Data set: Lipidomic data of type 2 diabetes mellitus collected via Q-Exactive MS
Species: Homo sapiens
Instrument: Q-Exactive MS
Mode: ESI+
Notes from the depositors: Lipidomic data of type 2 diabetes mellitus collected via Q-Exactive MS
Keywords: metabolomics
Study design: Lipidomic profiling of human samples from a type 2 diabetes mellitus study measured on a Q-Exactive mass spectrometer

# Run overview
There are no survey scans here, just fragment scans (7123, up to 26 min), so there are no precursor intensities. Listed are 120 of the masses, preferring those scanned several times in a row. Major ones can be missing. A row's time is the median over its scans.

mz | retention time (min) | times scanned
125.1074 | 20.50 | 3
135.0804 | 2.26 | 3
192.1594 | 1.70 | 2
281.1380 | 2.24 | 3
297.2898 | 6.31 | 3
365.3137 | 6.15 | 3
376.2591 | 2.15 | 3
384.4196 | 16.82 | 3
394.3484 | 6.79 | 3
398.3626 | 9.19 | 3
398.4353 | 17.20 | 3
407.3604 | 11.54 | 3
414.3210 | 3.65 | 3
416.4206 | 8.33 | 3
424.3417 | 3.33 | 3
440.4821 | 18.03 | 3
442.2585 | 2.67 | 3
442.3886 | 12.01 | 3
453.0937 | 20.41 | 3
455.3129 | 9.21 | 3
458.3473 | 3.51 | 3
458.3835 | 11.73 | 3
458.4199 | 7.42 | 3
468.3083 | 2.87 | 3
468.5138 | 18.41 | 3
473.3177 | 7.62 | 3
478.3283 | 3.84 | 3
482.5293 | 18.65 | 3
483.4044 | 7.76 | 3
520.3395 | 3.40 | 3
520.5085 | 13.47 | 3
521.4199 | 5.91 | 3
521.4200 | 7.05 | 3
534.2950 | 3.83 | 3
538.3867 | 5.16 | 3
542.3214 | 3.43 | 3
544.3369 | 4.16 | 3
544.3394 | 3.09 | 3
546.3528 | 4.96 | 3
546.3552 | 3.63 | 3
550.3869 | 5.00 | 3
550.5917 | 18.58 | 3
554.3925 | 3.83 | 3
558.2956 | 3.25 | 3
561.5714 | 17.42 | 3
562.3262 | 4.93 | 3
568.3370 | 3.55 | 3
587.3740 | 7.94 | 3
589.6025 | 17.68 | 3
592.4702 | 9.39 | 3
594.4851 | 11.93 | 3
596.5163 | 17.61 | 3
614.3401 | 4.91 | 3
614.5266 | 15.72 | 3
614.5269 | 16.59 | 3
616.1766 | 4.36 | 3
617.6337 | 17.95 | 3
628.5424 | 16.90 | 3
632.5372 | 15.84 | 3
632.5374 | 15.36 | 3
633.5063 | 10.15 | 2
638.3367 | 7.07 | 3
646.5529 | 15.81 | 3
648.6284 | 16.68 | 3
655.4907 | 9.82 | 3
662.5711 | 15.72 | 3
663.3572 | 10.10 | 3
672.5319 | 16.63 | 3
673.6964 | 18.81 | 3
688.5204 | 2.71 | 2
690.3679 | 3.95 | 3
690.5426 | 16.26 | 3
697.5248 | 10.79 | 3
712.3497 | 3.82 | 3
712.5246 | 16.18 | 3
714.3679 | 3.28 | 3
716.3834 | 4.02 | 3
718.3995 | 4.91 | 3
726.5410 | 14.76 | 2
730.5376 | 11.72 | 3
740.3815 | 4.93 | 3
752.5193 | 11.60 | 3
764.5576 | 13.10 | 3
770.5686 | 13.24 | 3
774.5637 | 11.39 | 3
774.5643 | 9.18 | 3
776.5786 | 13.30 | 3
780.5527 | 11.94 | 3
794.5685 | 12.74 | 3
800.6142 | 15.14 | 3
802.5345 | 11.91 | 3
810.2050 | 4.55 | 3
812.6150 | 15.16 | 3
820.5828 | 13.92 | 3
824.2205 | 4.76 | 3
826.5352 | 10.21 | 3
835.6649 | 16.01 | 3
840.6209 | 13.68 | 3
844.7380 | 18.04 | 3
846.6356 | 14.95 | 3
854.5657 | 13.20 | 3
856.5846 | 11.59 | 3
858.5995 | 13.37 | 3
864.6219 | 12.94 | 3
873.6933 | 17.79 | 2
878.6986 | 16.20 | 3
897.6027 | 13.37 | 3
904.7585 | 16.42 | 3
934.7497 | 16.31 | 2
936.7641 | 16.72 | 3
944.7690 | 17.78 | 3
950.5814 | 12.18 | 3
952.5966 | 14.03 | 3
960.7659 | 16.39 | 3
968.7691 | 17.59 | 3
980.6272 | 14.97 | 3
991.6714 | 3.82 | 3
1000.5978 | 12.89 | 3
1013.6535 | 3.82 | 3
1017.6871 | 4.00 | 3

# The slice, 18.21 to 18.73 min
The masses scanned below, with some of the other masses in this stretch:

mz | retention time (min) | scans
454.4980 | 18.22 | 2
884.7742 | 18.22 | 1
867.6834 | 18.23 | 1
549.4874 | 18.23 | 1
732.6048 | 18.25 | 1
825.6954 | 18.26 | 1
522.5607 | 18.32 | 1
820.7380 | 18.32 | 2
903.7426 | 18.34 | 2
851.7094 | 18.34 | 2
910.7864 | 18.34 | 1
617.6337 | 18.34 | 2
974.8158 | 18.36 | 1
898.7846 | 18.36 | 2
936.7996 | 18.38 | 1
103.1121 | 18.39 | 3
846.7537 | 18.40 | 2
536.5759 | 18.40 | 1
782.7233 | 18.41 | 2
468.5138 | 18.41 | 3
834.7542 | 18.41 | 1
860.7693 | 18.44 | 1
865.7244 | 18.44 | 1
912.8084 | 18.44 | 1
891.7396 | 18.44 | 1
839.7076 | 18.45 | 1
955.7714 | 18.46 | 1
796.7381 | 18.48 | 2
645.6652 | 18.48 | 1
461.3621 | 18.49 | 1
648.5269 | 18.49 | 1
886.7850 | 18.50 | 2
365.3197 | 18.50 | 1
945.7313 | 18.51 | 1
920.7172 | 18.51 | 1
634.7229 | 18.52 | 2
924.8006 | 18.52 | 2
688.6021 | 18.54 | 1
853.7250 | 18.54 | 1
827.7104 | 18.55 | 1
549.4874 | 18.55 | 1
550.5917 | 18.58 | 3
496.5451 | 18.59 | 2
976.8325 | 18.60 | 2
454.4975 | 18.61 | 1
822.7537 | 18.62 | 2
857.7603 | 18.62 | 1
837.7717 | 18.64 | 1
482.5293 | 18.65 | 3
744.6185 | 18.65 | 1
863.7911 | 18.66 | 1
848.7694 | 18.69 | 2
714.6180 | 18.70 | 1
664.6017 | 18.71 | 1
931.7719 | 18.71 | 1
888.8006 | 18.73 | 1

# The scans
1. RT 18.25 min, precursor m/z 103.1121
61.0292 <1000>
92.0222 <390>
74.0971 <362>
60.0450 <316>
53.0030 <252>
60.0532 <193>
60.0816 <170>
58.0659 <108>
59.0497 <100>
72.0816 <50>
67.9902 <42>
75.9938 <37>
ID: By mass alone: 74.0971 C4H12N+, 59.0497 C3H7O+.

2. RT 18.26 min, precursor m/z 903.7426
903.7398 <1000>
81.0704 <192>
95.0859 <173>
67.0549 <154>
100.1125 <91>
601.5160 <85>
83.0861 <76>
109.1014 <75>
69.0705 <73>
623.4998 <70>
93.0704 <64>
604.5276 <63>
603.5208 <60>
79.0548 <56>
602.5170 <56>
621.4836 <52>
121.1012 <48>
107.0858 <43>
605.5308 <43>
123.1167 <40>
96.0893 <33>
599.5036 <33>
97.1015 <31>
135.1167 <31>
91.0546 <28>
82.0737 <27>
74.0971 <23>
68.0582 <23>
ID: Tentative composition C57H100NaO6+.
Peak assignments:
m/z 903.7398 C57H100NaO6+ (precursor)
m/z 605.5308 C42H69O2+
m/z 135.1167 C10H15+
m/z 123.1167 C9H15+
m/z 121.1012 C9H13+
m/z 109.1014 C8H13+
m/z 107.0858 C8H11+
m/z 97.1015 C7H13+
m/z 95.0859 C7H11+
m/z 93.0704 C7H9+
m/z 91.0546 C7H7+
m/z 83.0861 C6H11+
m/z 81.0704 C6H9+
m/z 79.0548 C6H7+
m/z 69.0705 C5H9+
m/z 67.0549 C5H7+

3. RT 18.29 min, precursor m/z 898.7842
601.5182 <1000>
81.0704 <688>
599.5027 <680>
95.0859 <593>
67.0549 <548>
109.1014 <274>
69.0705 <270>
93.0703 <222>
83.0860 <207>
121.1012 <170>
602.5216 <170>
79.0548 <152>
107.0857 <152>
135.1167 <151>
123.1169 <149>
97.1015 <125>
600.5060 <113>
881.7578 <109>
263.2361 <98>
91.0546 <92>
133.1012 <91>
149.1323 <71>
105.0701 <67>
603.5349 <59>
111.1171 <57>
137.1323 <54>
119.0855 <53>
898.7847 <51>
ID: Lipid: TG 54:5 (C57H100O6, [M+NH4]+). Only the total of carbons and double bonds is known.
Peak assignments:
m/z 898.7847 C57H104NO6+ (precursor)
m/z 603.5349 C39H71O4+
m/z 149.1323 C11H17+
m/z 137.1323 C10H17+
m/z 135.1167 C10H15+
m/z 133.1012 C10H13+
m/z 123.1169 C9H15+
m/z 121.1012 C9H13+
m/z 119.0855 C9H11+
m/z 111.1171 C8H15+
m/z 109.1014 C8H13+
m/z 107.0857 C8H11+
m/z 105.0701 C8H9+
m/z 97.1015 C7H13+
m/z 95.0859 C7H11+
m/z 93.0703 C7H9+
m/z 91.0546 C7H7+
m/z 83.0860 C6H11+
m/z 81.0704 C6H9+
m/z 79.0548 C6H7+
m/z 69.0705 C5H9+
m/z 67.0549 C5H7+

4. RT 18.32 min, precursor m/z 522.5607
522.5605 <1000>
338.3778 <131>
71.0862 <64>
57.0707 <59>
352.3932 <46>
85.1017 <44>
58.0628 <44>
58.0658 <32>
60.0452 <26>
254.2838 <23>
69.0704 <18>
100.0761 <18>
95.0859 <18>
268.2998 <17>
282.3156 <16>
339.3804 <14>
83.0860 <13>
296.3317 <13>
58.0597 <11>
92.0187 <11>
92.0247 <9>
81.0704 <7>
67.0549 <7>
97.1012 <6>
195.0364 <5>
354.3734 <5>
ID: By mass alone: 100.0761 C5H10NO+, 95.0859 C7H11+, 92.0247 C4H2N3+, 85.1017 C6H13+, 83.0860 C6H11+, 81.0704 C6H9+, 71.0862 C5H11+, 69.0704 C5H9+, 67.0549 C5H7+, 58.0658 C3H8N+.

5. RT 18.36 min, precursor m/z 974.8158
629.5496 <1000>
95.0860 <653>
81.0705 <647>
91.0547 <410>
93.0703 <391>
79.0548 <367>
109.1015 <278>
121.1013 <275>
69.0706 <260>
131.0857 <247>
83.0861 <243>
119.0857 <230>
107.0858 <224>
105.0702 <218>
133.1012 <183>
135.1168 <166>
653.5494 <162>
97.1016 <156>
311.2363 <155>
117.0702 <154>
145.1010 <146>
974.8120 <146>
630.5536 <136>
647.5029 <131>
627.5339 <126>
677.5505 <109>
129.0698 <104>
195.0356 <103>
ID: Composition C63H108NO6+; not identified further. Likely class: Glycerolipids.
Peak assignments:
m/z 974.8120 C63H108NO6+ (precursor)
m/z 677.5505 C45H73O4+
m/z 647.5029 C43H67O4+
m/z 145.1010 C11H13+
m/z 135.1168 C10H15+
m/z 133.1012 C10H13+
m/z 131.0857 C10H11+
m/z 129.0698 C10H9+
m/z 121.1013 C9H13+
m/z 119.0857 C9H11+
m/z 117.0702 C9H9+
m/z 109.1015 C8H13+
m/z 107.0858 C8H11+
m/z 105.0702 C8H9+
m/z 97.1016 C7H13+
m/z 95.0860 C7H11+
m/z 93.0703 C7H9+
m/z 91.0547 C7H7+
m/z 83.0861 C6H11+
m/z 81.0705 C6H9+
m/z 79.0548 C6H7+
m/z 69.0706 C5H9+

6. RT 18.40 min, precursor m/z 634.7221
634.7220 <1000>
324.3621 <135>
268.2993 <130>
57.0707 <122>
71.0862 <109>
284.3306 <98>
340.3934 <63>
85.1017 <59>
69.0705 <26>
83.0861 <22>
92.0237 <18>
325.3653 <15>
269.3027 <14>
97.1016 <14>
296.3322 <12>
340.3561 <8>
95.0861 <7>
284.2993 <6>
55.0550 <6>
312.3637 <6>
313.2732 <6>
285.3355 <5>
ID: Tentative composition C44H92N+.

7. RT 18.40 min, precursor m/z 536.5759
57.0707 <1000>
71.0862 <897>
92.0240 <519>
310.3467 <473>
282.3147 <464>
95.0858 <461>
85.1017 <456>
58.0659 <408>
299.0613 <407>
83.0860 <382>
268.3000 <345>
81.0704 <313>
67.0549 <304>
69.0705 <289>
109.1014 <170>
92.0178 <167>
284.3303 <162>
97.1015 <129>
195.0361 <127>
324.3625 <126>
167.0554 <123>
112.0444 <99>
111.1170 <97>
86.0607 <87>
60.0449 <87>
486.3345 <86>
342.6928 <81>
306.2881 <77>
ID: By mass alone: 111.1170 C8H15+, 109.1014 C8H13+, 97.1015 C7H13+, 95.0858 C7H11+, 86.0607 C4H8NO+, 85.1017 C6H13+, 83.0860 C6H11+, 81.0704 C6H9+, 71.0862 C5H11+, 69.0705 C5H9+, 67.0549 C5H7+, 60.0449 C2H6NO+.

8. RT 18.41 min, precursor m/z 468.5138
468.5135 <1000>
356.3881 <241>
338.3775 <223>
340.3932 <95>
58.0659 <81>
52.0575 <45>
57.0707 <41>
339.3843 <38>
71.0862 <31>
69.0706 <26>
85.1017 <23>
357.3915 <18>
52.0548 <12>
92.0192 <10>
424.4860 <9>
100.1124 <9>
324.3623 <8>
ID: Ion C31H66NO+, likely [M]+ of C31H66NO; structure open.

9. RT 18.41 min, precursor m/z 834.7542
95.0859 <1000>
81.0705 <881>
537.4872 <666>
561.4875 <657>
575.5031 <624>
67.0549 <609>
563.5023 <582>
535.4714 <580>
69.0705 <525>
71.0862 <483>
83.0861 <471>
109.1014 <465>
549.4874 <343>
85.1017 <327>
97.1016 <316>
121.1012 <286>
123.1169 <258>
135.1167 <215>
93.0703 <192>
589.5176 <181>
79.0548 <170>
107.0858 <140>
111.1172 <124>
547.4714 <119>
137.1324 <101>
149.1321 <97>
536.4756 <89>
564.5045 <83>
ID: Lipid: TG 49:2 (C52H96O6, [M+NH4]+).
Peak assignments:
m/z 575.5031 C37H67O4+
m/z 561.4875 C36H65O4+
m/z 549.4874 C35H65O4+
m/z 537.4872 C34H65O4+
m/z 149.1321 C11H17+
m/z 137.1324 C10H17+
m/z 135.1167 C10H15+
m/z 123.1169 C9H15+
m/z 121.1012 C9H13+
m/z 111.1172 C8H15+
m/z 109.1014 C8H13+
m/z 107.0858 C8H11+
m/z 97.1016 C7H13+
m/z 95.0859 C7H11+
m/z 93.0703 C7H9+
m/z 85.1017 C6H13+
m/z 83.0861 C6H11+
m/z 81.0705 C6H9+
m/z 79.0548 C6H7+
m/z 71.0862 C5H11+
m/z 69.0705 C5H9+
m/z 67.0549 C5H7+

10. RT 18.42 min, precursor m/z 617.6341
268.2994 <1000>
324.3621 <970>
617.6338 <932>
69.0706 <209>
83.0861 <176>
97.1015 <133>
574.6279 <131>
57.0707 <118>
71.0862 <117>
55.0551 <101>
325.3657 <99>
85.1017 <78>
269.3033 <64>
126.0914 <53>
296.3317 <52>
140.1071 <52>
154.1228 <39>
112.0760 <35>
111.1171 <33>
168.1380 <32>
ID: Tentative composition C41H81N2O+.

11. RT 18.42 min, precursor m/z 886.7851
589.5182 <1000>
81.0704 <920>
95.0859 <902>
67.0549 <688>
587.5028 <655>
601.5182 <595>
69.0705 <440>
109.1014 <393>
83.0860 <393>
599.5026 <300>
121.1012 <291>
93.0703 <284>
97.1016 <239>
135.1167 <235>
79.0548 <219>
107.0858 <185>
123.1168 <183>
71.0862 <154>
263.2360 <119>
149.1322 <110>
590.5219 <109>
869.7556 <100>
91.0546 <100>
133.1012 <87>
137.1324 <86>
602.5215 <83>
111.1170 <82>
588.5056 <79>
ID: Level 3: TG 53:4 | C56H100O6 | [M+NH4]+. Only the total of carbons and double bonds is known.
Peak assignments:
m/z 587.5028 C38H67O4+
m/z 149.1322 C11H17+
m/z 137.1324 C10H17+
m/z 135.1167 C10H15+
m/z 133.1012 C10H13+
m/z 123.1168 C9H15+
m/z 121.1012 C9H13+
m/z 111.1170 C8H15+
m/z 109.1014 C8H13+
m/z 107.0858 C8H11+
m/z 97.1016 C7H13+
m/z 95.0859 C7H11+
m/z 93.0703 C7H9+
m/z 91.0546 C7H7+
m/z 83.0860 C6H11+
m/z 81.0704 C6H9+
m/z 79.0548 C6H7+
m/z 71.0862 C5H11+
m/z 69.0705 C5H9+
m/z 67.0549 C5H7+

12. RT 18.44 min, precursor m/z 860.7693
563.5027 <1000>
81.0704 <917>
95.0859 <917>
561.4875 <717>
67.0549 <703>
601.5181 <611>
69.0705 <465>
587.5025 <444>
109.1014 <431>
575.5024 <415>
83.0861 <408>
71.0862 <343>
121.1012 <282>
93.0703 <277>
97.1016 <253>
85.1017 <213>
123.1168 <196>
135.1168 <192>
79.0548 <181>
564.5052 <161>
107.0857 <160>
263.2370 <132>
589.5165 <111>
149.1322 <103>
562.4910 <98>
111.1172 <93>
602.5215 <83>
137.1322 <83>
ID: triacylglycerol; TG 51:3; C54H98O6; [M+NH4]+. Sum composition; the individual chains are not resolved.
Peak assignments:
m/z 561.4875 C36H65O4+
m/z 263.2370 C18H31O+
m/z 149.1322 C11H17+
m/z 137.1322 C10H17+
m/z 135.1168 C10H15+
m/z 123.1168 C9H15+
m/z 121.1012 C9H13+
m/z 111.1172 C8H15+
m/z 109.1014 C8H13+
m/z 107.0857 C8H11+
m/z 97.1016 C7H13+
m/z 95.0859 C7H11+
m/z 93.0703 C7H9+
m/z 85.1017 C6H13+
m/z 83.0861 C6H11+
m/z 81.0704 C6H9+
m/z 79.0548 C6H7+
m/z 71.0862 C5H11+
m/z 69.0705 C5H9+
m/z 67.0549 C5H7+

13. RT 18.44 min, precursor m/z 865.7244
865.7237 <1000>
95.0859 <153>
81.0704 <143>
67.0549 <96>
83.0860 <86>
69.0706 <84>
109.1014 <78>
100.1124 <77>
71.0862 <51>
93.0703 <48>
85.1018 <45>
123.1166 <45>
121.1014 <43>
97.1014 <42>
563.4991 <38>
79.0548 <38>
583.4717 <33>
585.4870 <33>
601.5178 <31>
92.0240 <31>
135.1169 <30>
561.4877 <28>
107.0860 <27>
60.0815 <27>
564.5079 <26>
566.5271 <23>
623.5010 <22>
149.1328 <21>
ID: Elutes with scan 12, and the two masses fit one molecule, C54H98O6, as [M+NH4]+ there and [M+Na]+ here. The ion is then C54H98NaO6+.
Peak assignments:
m/z 865.7237 C54H98NaO6+ (precursor)
m/z 623.5010 C39H68NaO4+
m/z 601.5178 C37H70NaO4+
m/z 585.4870 C36H66NaO4+
m/z 149.1328 C11H17+
m/z 135.1169 C10H15+
m/z 123.1166 C9H15+
m/z 121.1014 C9H13+
m/z 109.1014 C8H13+
m/z 107.0860 C8H11+
m/z 97.1014 C7H13+
m/z 95.0859 C7H11+
m/z 93.0703 C7H9+
m/z 85.1018 C6H13+
m/z 83.0860 C6H11+
m/z 81.0704 C6H9+
m/z 79.0548 C6H7+
m/z 71.0862 C5H11+
m/z 69.0706 C5H9+
m/z 67.0549 C5H7+

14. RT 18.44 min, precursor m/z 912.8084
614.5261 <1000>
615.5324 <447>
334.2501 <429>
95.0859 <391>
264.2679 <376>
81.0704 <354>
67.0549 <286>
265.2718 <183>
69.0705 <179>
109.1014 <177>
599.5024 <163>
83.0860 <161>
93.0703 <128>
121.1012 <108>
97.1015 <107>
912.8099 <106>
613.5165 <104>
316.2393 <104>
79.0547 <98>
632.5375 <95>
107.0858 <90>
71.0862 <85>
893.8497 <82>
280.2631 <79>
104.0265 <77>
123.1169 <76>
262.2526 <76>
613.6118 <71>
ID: By mass alone: 123.1169 C9H15+, 121.1012 C9H13+, 109.1014 C8H13+, 107.0858 C8H11+, 97.1015 C7H13+, 95.0859 C7H11+, 93.0703 C7H9+, 83.0860 C6H11+, 81.0704 C6H9+, 79.0547 C6H7+, 71.0862 C5H11+, 69.0705 C5H9+, 67.0549 C5H7+.

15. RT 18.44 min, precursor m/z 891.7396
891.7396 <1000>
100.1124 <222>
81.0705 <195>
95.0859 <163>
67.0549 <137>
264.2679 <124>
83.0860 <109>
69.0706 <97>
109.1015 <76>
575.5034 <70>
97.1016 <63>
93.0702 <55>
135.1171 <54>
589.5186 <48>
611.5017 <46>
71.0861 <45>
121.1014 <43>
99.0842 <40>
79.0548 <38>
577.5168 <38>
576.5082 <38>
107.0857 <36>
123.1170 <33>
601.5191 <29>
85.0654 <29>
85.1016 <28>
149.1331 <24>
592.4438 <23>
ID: Elutes with scan 11, and together they fit one molecule, C56H100O6, as [M+NH4]+ there and [M+Na]+ here. So this ion is probably C56H100NaO6+.
Peak assignments:
m/z 891.7396 C56H100NaO6+ (precursor)
m/z 611.5017 C38H68NaO4+
m/z 577.5168 C35H70NaO4+
m/z 149.1331 C11H17+
m/z 135.1171 C10H15+
m/z 123.1170 C9H15+
m/z 121.1014 C9H13+
m/z 109.1015 C8H13+
m/z 107.0857 C8H11+
m/z 97.1016 C7H13+
m/z 95.0859 C7H11+
m/z 93.0702 C7H9+
m/z 85.1016 C6H13+
m/z 85.0654 C5H9O+
m/z 83.0860 C6H11+
m/z 81.0705 C6H9+
m/z 79.0548 C6H7+
m/z 71.0861 C5H11+
m/z 69.0706 C5H9+
m/z 67.0549 C5H7+

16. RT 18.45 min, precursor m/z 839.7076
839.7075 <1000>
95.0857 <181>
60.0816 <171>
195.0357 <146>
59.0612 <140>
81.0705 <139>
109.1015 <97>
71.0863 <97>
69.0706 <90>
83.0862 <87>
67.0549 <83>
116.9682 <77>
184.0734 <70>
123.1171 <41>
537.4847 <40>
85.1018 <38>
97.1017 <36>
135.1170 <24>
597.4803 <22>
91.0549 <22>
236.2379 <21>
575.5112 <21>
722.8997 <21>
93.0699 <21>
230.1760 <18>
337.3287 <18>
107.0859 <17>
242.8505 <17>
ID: Appears at about the same time as scan 9, and together they fit one molecule, C52H96O6, as [M+NH4]+ there and [M+Na]+ here. Going by this scan only: By mass alone: 135.1170 C10H15+, 123.1171 C9H15+, 109.1015 C8H13+, 107.0859 C8H11+, 97.1017 C7H13+, 95.0857 C7H11+, 93.0699 C7H9+, 91.0549 C7H7+, 85.1018 C6H13+, 83.0862 C6H11+, 81.0705 C6H9+, 69.0706 C5H9+, 67.0549 C5H7+.

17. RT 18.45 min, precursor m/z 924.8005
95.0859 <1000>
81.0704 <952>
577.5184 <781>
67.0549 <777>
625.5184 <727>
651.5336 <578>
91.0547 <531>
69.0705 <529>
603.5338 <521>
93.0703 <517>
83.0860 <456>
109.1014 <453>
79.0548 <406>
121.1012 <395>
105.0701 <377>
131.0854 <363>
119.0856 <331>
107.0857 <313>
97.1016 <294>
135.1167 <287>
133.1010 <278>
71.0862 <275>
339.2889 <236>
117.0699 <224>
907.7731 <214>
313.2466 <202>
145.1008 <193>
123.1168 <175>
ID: [M+NH4]+ of TG 56:6, C59H102O6 (rule-based lipid annotation). Only the total of carbons and double bonds is known.
Peak assignments:
m/z 625.5184 C41H69O4+
m/z 145.1008 C11H13+
m/z 135.1167 C10H15+
m/z 133.1010 C10H13+
m/z 131.0854 C10H11+
m/z 123.1168 C9H15+
m/z 121.1012 C9H13+
m/z 119.0856 C9H11+
m/z 117.0699 C9H9+
m/z 109.1014 C8H13+
m/z 107.0857 C8H11+
m/z 105.0701 C8H9+
m/z 97.1016 C7H13+
m/z 95.0859 C7H11+
m/z 93.0703 C7H9+
m/z 91.0547 C7H7+
m/z 83.0860 C6H11+
m/z 81.0704 C6H9+
m/z 79.0548 C6H7+
m/z 71.0862 C5H11+
m/z 69.0705 C5H9+
m/z 67.0549 C5H7+

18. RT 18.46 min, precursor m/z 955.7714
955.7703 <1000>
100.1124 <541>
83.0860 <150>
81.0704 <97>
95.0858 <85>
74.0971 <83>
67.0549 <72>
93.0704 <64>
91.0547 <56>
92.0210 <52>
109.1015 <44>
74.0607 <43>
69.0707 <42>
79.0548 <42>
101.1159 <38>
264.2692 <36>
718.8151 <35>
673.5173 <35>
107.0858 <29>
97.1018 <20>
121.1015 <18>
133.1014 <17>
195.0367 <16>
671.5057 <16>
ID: Composition C61H104NaO6+; not identified further. Another ion of the same compound would help confirm this.

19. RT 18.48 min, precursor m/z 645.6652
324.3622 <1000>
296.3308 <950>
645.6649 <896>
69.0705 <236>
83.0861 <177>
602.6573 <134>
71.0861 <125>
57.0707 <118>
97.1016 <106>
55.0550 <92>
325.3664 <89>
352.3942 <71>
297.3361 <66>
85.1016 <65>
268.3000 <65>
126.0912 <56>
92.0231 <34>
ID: By mass alone: 126.0912 C7H12NO+, 97.1016 C7H13+, 85.1016 C6H13+, 83.0861 C6H11+, 71.0861 C5H11+, 69.0705 C5H9+.

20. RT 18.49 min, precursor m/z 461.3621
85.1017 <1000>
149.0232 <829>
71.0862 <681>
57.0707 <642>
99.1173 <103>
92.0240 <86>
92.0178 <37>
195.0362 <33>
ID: [M+H]+ of C29H48O4; a weak lead is CC(C)CCCCCCCCOC(=O)c1ccccc1C(=O)OCCCCCCCC(C)C or something close to it. Likely class: Benzene and substituted derivatives.
Peak assignments:
m/z 149.0232 C8H5O3+
m/z 99.1173 C7H15+
m/z 85.1017 C6H13+
m/z 71.0862 C5H11+
m/z 57.0707 C4H9+
Candidates for C29H48O4 [M+H]+, with the chance of each:
CC(C)CCCCCCCCOC(=O)c1ccccc1C(=O)OCCCCCCCC(C)C, p=0.16
1-O-decyl 2-O-undecyl benzene-1,2-dicarboxylate, CCCCCCCCCCCOC(=O)c1ccccc1C(=O)OCCCCCCCCCC, p=0.08
CC(C)CCCCCCCCCCOC(=O)c1ccccc1C(=O)OCCCCCC(C)C, p=0.05
1-O-decyl 2-O-(9-methyldecyl) benzene-1,2-dicarboxylate, CCCCCCCCCCOC(=O)c1ccccc1C(=O)OCCCCCCCCC(C)C, p=0.04
2-O-(8-methylnonyl) 1-O-undecyl benzene-1,2-dicarboxylate, CCCCCCCCCCCOC(=O)c1ccccc1C(=O)OCCCCCCCC(C)C, p=0.03
not listed, p=0.64

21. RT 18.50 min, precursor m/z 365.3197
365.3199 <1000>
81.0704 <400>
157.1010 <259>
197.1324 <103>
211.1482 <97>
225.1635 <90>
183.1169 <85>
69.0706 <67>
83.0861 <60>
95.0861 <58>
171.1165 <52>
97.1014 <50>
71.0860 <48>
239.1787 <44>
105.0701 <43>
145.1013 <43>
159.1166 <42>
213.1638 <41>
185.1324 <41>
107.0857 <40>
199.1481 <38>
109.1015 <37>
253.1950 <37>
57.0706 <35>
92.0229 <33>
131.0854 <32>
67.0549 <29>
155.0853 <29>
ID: Ion C27H41+, likely [M+H-2H2O]+ of C27H44O2; structure open. Likely class: Steroids and steroid derivatives.
Peak assignments:
m/z 365.3199 C27H41+ (precursor)
m/z 253.1950 C19H25+
m/z 225.1635 C17H21+
m/z 213.1638 C16H21+
m/z 211.1482 C16H19+
m/z 199.1481 C15H19+
m/z 197.1324 C15H17+
m/z 185.1324 C14H17+
m/z 183.1169 C14H15+
m/z 171.1165 C13H15+
m/z 159.1166 C12H15+
m/z 157.1010 C12H13+
m/z 155.0853 C12H11+
m/z 145.1013 C11H13+
m/z 131.0854 C10H11+
m/z 109.1015 C8H13+
m/z 107.0857 C8H11+
m/z 105.0701 C8H9+
m/z 97.1014 C7H13+
m/z 95.0861 C7H11+
m/z 83.0861 C6H11+
m/z 81.0704 C6H9+
m/z 71.0860 C5H11+
m/z 69.0706 C5H9+
m/z 67.0549 C5H7+
m/z 57.0706 C4H9+

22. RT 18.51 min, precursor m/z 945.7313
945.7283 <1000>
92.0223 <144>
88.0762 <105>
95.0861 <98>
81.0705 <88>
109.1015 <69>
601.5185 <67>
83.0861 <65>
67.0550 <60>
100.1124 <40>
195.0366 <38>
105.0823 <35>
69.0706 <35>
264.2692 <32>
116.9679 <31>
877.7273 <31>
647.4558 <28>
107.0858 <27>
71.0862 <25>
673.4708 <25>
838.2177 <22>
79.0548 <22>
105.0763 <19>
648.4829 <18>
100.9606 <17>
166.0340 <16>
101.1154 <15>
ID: Appears at about the same time as scan 17, and together they fit one molecule, C59H102O6, as [M+NH4]+ there and [M+K]+ here. The ion is then C59H102KO6+.
Peak assignments:
m/z 945.7283 C59H102KO6+ (precursor)
m/z 877.7273 C57H97O6+ (C2H5K lost)
m/z 601.5185 C39H69O4+
m/z 109.1015 C8H13+
m/z 107.0858 C8H11+
m/z 95.0861 C7H11+
m/z 83.0861 C6H11+
m/z 81.0705 C6H9+
m/z 79.0548 C6H7+
m/z 71.0862 C5H11+
m/z 69.0706 C5H9+
m/z 67.0550 C5H7+

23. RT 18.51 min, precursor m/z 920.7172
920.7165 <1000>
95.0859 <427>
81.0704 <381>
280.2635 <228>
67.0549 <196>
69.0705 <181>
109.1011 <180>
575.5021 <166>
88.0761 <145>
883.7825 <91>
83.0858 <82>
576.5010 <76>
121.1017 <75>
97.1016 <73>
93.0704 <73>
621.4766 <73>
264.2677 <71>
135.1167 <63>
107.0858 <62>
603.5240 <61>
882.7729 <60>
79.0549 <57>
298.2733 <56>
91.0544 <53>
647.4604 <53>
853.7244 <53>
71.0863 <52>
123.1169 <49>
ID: By mass alone: 135.1167 C10H15+, 123.1169 C9H15+, 121.1017 C9H13+, 109.1011 C8H13+, 107.0858 C8H11+, 97.1016 C7H13+, 95.0859 C7H11+, 93.0704 C7H9+, 91.0544 C7H7+, 88.0761 C4H10NO+, 83.0858 C6H11+, 81.0704 C6H9+, 79.0549 C6H7+, 69.0705 C5H9+, 67.0549 C5H7+.

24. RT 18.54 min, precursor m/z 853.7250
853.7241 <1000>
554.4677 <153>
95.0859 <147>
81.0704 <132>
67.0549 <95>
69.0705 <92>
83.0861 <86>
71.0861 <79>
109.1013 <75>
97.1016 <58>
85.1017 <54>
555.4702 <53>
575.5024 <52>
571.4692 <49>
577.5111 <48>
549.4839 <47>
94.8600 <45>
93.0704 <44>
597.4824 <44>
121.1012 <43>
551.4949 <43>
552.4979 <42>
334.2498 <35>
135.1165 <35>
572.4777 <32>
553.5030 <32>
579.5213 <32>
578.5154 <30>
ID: Tentative composition C53H98NaO6+.
Peak assignments:
m/z 853.7241 C53H98NaO6+ (precursor)
m/z 575.5024 C35H68NaO4+
m/z 571.4692 C35H64NaO4+
m/z 554.4677 C35H63NaO3+•
m/z 135.1165 C10H15+
m/z 121.1012 C9H13+
m/z 109.1013 C8H13+
m/z 97.1016 C7H13+
m/z 95.0859 C7H11+
m/z 93.0704 C7H9+
m/z 85.1017 C6H13+
m/z 83.0861 C6H11+
m/z 81.0704 C6H9+
m/z 71.0861 C5H11+
m/z 69.0705 C5H9+
m/z 67.0549 C5H7+

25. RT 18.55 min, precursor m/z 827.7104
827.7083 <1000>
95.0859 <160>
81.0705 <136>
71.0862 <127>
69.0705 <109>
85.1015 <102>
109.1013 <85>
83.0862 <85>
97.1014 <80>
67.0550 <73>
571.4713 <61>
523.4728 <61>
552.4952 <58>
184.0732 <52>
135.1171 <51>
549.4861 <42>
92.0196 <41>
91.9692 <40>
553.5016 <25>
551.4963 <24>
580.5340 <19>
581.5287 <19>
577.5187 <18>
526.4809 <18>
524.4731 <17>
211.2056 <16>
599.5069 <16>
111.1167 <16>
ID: By mass alone: 135.1171 C10H15+, 111.1167 C8H15+, 109.1013 C8H13+, 97.1014 C7H13+, 95.0859 C7H11+, 85.1015 C6H13+, 83.0862 C6H11+, 81.0705 C6H9+, 71.0862 C5H11+, 69.0705 C5H9+.

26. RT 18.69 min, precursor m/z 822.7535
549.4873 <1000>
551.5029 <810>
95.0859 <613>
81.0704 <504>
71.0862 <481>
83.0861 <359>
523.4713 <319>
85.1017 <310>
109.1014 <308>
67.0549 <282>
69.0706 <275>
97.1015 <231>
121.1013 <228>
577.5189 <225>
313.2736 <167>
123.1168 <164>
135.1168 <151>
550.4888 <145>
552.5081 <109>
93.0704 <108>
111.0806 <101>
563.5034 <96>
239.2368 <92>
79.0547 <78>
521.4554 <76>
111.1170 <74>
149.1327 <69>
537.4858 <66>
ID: [M+NH4]+ of TG 48:1, C51H96O6 (rule-based lipid annotation).
Peak assignments:
m/z 577.5189 C37H69O4+
m/z 563.5034 C36H67O4+
m/z 551.5029 C35H67O4+
m/z 549.4873 C35H65O4+
m/z 313.2736 C19H37O3+
m/z 239.2368 C16H31O+
m/z 149.1327 C11H17+
m/z 135.1168 C10H15+
m/z 123.1168 C9H15+
m/z 121.1013 C9H13+
m/z 111.1170 C8H15+
m/z 111.0806 C7H11O+
m/z 109.1014 C8H13+
m/z 97.1015 C7H13+
m/z 95.0859 C7H11+
m/z 93.0704 C7H9+
m/z 85.1017 C6H13+
m/z 83.0861 C6H11+
m/z 81.0704 C6H9+
m/z 79.0547 C6H7+
m/z 71.0862 C5H11+
m/z 69.0706 C5H9+
m/z 67.0549 C5H7+

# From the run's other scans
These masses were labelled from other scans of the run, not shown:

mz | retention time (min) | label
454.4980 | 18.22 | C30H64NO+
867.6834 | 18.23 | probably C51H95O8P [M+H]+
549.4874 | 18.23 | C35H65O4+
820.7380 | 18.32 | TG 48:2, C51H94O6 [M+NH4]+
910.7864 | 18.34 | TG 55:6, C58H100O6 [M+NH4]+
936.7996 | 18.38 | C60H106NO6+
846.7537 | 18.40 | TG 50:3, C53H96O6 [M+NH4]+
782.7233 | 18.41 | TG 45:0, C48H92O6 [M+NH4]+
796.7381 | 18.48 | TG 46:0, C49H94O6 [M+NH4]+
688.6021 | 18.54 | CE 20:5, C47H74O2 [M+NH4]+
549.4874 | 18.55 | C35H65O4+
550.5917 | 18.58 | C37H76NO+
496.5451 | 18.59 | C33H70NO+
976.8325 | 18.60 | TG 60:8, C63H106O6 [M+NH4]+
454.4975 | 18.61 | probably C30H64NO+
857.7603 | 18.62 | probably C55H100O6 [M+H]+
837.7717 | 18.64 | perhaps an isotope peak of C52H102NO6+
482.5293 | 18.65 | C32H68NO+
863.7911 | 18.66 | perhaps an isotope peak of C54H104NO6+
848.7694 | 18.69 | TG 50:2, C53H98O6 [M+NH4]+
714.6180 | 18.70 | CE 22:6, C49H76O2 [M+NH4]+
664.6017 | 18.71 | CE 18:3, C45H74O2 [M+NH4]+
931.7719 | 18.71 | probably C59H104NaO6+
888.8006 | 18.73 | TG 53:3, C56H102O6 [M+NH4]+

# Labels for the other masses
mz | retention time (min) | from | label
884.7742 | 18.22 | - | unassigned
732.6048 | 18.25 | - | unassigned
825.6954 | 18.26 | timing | probably [M+Na]+ of the molecule that gives 820.7380 (TG 48:2)
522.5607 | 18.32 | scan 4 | unassigned
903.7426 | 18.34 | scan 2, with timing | probably [M+Na]+ of the molecule that gives 898.7846 (TG 54:5)
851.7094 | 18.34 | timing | probably [M+Na]+ of the molecule that gives 846.7537 (TG 50:3)
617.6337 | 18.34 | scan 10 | tentatively C41H81N2O+
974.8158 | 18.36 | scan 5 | C63H108NO6+
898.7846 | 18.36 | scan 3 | TG 54:5, C57H100O6 [M+NH4]+
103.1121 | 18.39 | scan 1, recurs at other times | unassigned (perhaps background, or a peak's tail)
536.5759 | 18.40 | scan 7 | unassigned
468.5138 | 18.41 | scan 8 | probably C31H66NO [M]+
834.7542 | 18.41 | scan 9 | TG 49:2, C52H96O6 [M+NH4]+
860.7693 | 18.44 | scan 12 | TG 51:3, C54H98O6 [M+NH4]+
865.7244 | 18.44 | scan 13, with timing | probably [M+Na]+ of the molecule that gives 860.7693 (TG 51:3)
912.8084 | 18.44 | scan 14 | unassigned
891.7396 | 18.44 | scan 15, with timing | probably [M+Na]+ of the molecule that gives 886.7850 (TG 53:4)
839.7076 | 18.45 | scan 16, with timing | probably [M+Na]+ of the molecule that gives 834.7542 (TG 49:2)
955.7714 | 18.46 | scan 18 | probably C61H104NaO6+
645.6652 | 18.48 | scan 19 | unassigned
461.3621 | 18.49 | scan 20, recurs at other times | tentatively CC(C)CCCCCCCCOC(=O)c1ccccc1C(=O)OCCCCCCCC(C)C or an isomer, C29H48O4 [M+H]+, usually a lab contaminant (perhaps background, or a peak's tail)
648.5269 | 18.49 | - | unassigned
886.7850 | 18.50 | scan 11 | TG 53:4, C56H100O6 [M+NH4]+
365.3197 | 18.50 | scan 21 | probably C27H44O2 [M+H-2H2O]+
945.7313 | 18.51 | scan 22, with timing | probably [M+K]+ of the molecule that gives 924.8006 (TG 56:6)
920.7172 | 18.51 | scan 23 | unassigned
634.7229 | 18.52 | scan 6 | tentatively C44H92N+
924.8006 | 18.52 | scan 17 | TG 56:6, C59H102O6 [M+NH4]+
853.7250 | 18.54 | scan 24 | tentatively C53H98NaO6+
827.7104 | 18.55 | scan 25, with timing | probably [M+Na]+ of the molecule that gives 822.7537 (TG 48:1)
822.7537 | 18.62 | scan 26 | TG 48:1, C51H96O6 [M+NH4]+
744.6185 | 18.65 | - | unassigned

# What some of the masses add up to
- At 18.32 min, 2 masses probably come from one molecule, TG 48:2 (C51H94O6): 820.7380 [M+NH4]+ and 825.6954 [M+Na]+.
- At 18.36 min, 2 masses probably come from one molecule, TG 54:5 (C57H100O6): 898.7846 [M+NH4]+ and 903.7426 [M+Na]+.
- At 18.40 min, 2 masses probably come from one molecule, TG 50:3 (C53H96O6): 846.7537 [M+NH4]+ and 851.7094 [M+Na]+.
- At 18.41 min, 2 masses probably come from one molecule, TG 49:2 (C52H96O6): 834.7542 [M+NH4]+ and 839.7076 [M+Na]+.
- At 18.44 min, 2 masses probably come from one molecule, TG 51:3 (C54H98O6): 860.7693 [M+NH4]+ and 865.7244 [M+Na]+.
- At 18.50 min, 2 masses probably come from one molecule, TG 53:4 (C56H100O6): 886.7850 [M+NH4]+ and 891.7396 [M+Na]+.
- At 18.52 min, 2 masses probably come from one molecule, TG 56:6 (C59H102O6): 924.8006 [M+NH4]+ and 945.7313 [M+K]+.
- At 18.62 min, 2 masses probably come from one molecule, TG 48:1 (C51H96O6): 822.7537 [M+NH4]+ and 827.7104 [M+Na]+.